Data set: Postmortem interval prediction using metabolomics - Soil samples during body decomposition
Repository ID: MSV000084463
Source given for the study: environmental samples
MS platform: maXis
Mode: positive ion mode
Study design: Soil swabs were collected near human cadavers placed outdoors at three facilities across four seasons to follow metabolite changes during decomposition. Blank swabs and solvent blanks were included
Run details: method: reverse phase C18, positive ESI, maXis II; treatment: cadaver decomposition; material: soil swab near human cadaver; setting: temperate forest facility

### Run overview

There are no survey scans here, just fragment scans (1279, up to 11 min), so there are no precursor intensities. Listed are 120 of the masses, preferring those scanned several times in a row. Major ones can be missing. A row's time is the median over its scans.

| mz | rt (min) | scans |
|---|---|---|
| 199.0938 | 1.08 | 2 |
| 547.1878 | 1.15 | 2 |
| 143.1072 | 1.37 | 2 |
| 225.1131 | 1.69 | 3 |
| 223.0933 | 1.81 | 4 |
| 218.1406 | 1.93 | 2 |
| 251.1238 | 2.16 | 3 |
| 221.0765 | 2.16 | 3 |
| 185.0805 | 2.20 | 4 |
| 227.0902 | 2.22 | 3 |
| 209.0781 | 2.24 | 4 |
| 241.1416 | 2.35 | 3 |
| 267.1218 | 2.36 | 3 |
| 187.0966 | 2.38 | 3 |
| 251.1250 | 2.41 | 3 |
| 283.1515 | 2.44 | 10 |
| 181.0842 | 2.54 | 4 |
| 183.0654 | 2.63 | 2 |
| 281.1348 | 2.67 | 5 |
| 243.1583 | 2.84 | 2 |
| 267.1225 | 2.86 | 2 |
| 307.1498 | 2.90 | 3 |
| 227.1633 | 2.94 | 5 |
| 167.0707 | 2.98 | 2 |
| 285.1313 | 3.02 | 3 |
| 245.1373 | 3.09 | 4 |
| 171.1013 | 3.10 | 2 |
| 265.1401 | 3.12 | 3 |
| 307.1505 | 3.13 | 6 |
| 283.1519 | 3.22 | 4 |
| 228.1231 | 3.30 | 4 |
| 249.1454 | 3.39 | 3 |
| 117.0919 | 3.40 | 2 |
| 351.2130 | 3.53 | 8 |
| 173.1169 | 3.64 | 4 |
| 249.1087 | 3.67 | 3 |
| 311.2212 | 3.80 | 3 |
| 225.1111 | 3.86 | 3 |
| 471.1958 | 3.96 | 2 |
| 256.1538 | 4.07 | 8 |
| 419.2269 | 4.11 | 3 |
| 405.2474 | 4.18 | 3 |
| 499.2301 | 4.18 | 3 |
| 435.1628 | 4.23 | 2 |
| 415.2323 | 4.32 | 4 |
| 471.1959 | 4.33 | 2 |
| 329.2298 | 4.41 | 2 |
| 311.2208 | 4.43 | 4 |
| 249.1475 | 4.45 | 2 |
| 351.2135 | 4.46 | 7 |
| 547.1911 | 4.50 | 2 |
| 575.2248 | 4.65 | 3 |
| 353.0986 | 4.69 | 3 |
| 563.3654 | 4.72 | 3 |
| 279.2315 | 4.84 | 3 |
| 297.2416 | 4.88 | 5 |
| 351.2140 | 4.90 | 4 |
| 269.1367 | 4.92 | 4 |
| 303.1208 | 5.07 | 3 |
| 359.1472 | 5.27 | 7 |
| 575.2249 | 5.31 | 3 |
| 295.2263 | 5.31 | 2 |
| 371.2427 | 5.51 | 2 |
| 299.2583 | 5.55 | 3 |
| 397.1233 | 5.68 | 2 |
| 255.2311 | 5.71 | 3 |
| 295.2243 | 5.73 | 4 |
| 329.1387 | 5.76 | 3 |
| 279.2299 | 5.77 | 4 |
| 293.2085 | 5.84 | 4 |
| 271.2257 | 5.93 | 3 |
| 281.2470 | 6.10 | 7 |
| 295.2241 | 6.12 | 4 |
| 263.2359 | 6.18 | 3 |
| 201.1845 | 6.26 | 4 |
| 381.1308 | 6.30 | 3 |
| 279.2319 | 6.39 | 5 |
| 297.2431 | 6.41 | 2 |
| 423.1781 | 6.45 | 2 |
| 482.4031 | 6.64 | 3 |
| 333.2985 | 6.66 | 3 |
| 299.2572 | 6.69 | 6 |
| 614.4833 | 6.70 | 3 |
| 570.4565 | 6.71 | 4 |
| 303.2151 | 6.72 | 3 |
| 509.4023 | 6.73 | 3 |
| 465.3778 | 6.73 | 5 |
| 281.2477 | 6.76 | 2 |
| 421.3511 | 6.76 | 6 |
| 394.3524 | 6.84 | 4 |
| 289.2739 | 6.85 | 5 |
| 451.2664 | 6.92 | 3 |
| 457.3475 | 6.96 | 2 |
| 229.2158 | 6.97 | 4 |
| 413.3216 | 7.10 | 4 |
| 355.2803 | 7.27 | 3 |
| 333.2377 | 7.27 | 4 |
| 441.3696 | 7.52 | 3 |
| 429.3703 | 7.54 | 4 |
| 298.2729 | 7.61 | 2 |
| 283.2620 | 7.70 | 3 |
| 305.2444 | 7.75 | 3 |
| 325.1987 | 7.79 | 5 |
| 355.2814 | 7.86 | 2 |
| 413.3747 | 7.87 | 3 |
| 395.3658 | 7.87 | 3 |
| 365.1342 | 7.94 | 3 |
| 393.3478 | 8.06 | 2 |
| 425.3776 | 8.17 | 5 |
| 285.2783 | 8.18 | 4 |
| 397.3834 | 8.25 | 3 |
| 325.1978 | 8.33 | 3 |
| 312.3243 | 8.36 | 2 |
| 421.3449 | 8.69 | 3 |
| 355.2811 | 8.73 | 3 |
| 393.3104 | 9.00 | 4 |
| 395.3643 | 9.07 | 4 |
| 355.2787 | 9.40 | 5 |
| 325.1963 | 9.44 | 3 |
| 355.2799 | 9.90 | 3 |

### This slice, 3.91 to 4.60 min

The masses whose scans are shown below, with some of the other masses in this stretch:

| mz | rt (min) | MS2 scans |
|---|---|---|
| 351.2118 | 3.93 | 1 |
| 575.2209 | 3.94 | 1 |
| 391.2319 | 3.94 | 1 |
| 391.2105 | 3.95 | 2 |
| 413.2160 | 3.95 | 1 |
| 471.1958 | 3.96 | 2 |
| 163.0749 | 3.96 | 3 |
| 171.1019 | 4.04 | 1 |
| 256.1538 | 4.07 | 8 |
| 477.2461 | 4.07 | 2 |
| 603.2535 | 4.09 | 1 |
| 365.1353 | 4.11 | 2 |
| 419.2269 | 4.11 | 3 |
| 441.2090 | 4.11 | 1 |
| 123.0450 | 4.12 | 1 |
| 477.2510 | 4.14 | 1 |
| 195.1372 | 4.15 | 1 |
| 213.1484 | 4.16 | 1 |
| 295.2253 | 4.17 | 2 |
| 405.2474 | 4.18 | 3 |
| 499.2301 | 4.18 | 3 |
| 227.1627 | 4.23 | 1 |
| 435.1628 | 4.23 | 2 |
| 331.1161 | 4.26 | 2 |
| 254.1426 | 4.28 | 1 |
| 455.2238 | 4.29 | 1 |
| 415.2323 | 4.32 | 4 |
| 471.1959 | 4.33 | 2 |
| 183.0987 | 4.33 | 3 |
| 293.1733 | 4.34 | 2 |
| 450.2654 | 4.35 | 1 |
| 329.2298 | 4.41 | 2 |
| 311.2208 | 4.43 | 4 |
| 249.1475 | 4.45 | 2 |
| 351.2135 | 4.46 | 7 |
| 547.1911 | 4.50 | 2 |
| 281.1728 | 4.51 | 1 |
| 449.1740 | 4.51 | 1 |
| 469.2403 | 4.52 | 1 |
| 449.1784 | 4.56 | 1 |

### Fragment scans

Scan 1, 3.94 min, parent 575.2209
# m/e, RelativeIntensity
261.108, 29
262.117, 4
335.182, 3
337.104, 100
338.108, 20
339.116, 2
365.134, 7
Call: Best ion formula, uncertain: C31H36NaO9+.
Peak formulas, by exact mass:
261.108 = C13H18NaO4+

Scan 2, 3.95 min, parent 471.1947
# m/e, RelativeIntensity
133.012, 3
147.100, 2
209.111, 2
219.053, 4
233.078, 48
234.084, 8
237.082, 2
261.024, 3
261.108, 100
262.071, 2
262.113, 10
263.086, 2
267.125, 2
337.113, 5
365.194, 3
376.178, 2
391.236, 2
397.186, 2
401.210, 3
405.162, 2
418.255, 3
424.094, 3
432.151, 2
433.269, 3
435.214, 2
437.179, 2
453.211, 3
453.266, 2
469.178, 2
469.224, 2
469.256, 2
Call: Ion C24H32NaO8+, likely [M+Na]+ of C24H32O8; structure open.
Peak formulas, by exact mass:
261.108 = C13H18NaO4+

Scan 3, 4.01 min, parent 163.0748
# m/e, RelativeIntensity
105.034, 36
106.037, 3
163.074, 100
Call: The ion is C10H11O2+. Possibly formed in the source.
Peak formulas, by exact mass:
105.034 = C7H5O+
163.074 = C10H11O2+ precursor

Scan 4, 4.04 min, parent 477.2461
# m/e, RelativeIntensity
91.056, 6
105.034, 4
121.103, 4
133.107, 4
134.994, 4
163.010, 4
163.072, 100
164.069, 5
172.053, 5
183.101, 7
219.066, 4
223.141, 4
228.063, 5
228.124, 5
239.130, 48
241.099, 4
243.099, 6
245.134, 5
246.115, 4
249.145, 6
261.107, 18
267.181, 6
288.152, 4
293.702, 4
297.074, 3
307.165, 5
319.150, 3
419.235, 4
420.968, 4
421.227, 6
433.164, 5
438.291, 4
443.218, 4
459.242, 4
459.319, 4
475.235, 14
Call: The ion is C26H37O8+. Another ion of the same compound would help confirm this. Some main peaks are unassigned, so the spectrum may be mixed.

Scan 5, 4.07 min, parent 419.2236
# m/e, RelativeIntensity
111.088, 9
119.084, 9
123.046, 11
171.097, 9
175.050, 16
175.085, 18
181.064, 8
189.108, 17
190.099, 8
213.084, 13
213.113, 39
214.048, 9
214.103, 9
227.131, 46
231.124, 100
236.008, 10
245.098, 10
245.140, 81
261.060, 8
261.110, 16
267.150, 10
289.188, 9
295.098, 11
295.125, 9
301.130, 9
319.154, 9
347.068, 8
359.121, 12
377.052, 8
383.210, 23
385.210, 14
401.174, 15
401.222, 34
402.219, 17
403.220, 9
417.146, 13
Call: Best ion formula, uncertain: C20H35O9+. A better scan would help confirm this.

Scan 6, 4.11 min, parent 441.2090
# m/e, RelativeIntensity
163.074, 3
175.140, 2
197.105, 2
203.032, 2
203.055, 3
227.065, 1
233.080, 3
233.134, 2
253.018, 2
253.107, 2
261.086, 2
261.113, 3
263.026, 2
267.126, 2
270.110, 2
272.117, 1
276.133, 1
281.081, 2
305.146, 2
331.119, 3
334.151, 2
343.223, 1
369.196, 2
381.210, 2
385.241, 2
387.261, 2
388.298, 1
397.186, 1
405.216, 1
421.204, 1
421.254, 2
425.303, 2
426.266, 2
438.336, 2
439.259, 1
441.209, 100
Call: Best ion formula, uncertain: C20H34NaO9+. Another ion of the same compound would help confirm this.

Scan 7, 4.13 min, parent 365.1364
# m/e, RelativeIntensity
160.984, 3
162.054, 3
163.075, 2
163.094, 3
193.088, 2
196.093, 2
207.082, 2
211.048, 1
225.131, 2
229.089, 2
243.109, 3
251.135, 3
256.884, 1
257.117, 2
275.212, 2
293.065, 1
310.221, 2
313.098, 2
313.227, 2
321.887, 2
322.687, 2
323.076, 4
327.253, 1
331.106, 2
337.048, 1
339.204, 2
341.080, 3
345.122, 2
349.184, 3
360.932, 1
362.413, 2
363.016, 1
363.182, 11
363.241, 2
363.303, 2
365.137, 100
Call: The ion is C20H22NaO5+. Another ion of the same compound would help confirm this.

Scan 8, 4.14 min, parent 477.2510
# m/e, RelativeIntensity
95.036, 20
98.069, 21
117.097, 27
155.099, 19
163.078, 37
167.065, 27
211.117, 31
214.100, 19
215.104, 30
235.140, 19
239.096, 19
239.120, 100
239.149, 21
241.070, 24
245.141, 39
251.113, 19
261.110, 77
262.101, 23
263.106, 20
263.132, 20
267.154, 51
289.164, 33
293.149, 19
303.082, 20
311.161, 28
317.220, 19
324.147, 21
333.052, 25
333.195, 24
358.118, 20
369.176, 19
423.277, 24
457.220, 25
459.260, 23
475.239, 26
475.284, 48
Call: The ion is C26H37O8+. A better scan would help confirm this. Some main peaks are unassigned, so the spectrum may be mixed.

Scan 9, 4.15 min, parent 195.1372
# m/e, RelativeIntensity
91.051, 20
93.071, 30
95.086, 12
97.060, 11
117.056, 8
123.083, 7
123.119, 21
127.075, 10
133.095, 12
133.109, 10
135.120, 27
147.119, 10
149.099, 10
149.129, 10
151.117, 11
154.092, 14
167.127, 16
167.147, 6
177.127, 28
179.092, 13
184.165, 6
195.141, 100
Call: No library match. Formula: undetermined. Losses from the precursor: H2O to 177.127, C5H8 to 127.075. Low-mass fragments fit 123.119 C9H15+, 93.071 C7H9+.

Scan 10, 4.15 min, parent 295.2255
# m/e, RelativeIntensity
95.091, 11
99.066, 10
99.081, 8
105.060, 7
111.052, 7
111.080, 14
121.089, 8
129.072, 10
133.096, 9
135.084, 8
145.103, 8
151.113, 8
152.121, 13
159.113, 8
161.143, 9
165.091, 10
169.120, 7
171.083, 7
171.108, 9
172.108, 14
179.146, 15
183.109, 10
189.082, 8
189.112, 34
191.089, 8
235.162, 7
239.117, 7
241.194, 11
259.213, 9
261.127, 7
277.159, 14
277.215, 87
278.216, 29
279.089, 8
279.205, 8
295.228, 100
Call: Best ion formula, uncertain: C18H31O3+.

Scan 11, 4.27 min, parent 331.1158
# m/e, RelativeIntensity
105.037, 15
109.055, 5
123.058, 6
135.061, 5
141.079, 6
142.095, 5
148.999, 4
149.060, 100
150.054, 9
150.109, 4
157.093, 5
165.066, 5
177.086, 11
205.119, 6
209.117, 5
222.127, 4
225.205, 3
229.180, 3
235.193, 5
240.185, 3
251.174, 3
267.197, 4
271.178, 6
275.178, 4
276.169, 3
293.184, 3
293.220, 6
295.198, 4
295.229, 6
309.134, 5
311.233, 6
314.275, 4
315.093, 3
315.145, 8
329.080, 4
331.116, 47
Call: Best ion formula, uncertain: C18H19O6+. This spectrum alone may not be enough to confirm it.
Peak formulas, by exact mass:
149.060 = C9H9O2+
331.116 = C18H19O6+ precursor

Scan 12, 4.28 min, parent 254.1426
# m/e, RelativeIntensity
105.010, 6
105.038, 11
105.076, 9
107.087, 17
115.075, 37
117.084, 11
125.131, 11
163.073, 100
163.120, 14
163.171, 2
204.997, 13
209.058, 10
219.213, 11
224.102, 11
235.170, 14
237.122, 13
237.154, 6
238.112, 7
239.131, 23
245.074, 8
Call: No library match. Formula: undetermined. Low-mass fragments fit 125.131 C9H17+, 107.087 C8H11+.

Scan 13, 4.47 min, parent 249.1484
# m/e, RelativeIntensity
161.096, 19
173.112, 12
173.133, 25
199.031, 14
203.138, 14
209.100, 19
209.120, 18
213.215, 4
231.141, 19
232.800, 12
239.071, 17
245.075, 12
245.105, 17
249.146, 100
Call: Best ion formula, uncertain: C15H21O3+.

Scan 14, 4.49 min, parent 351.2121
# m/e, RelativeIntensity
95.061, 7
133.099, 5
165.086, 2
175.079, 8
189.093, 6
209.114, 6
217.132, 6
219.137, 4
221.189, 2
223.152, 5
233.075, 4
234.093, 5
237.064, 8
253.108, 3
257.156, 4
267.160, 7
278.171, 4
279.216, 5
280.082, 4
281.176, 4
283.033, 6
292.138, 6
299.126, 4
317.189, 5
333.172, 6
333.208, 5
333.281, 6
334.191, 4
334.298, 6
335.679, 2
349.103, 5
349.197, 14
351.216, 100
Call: Best ion formula, uncertain: C18H32NaO5+. Another ion of the same compound would help confirm this.

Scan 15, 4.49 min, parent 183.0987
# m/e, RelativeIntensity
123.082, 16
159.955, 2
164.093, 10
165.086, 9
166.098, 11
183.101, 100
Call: Ion C10H15O3+, likely [M+H]+ of C10H14O3; structure open. A better scan would help confirm this.
Peak formulas, by exact mass:
123.082 = C8H11O+
183.101 = C10H15O3+ precursor

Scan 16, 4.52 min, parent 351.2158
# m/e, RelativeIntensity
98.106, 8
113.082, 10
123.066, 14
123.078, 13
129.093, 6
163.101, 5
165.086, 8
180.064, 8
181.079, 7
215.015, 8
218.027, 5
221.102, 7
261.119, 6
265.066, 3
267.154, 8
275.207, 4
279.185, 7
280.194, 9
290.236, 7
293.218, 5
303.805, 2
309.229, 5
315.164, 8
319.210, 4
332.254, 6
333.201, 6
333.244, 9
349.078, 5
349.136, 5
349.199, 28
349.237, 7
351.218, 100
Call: Best ion formula, uncertain: C18H32NaO5+. Another ion of the same compound would help confirm this.

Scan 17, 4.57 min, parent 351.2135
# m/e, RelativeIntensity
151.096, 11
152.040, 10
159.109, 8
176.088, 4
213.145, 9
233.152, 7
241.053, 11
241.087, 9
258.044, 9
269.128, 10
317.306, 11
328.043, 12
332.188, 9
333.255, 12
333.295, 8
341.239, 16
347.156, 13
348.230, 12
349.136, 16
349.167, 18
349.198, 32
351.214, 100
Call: Best ion formula, uncertain: C18H32NaO5+. Another ion of the same compound would help confirm this.

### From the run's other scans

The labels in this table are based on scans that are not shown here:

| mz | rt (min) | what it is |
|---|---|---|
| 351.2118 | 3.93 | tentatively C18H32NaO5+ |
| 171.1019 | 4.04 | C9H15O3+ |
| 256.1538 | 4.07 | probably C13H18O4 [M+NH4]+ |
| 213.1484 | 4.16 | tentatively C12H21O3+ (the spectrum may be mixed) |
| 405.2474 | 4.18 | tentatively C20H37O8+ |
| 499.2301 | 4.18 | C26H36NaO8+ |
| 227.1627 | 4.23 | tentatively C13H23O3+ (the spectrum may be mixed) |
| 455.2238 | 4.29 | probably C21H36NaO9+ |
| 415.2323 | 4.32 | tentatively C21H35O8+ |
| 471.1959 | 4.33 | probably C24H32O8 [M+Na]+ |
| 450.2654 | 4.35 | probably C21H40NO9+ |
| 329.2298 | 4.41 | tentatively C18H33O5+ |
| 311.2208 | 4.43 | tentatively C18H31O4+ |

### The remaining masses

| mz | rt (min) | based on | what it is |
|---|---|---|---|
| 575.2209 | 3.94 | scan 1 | tentatively C31H36NaO9+ |
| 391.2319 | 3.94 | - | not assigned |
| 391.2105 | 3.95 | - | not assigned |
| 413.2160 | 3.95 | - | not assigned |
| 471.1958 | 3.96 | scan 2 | probably C24H32O8 [M+Na]+ |
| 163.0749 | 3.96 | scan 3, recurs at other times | C10H11O2+ (perhaps background, or a peak's tail) |
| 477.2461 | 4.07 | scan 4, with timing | probably [2M+H]+ of the molecule that gives 256.1538 (C13H18O4) |
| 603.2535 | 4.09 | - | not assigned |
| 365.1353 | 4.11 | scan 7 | probably C20H22NaO5+ |
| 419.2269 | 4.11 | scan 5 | tentatively C20H35O9+ |
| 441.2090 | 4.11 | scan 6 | tentatively C20H34NaO9+ |
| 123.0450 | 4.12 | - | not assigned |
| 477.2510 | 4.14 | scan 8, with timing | probably [2M+H]+ of the molecule that gives 256.1538 (C13H18O4) |
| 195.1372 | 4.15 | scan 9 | not assigned |
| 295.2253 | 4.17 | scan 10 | tentatively C18H31O3+ |
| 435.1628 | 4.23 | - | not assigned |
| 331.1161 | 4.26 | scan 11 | tentatively C18H19O6+ |
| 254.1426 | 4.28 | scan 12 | not assigned |
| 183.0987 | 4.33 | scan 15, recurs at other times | probably C10H14O3 [M+H]+ (perhaps background, or a peak's tail) |
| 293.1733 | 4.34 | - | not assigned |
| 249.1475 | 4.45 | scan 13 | tentatively C15H21O3+ |
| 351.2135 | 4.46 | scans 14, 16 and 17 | tentatively C18H32NaO5+ |
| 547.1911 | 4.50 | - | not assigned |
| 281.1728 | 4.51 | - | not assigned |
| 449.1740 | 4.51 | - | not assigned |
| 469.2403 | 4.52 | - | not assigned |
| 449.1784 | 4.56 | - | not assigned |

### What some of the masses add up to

- At 4.07 min, 3 masses probably come from one molecule, C13H18O4: 256.1538 [M+NH4]+, 477.2461 [2M+H]+ and 477.2510 [2M+H]+.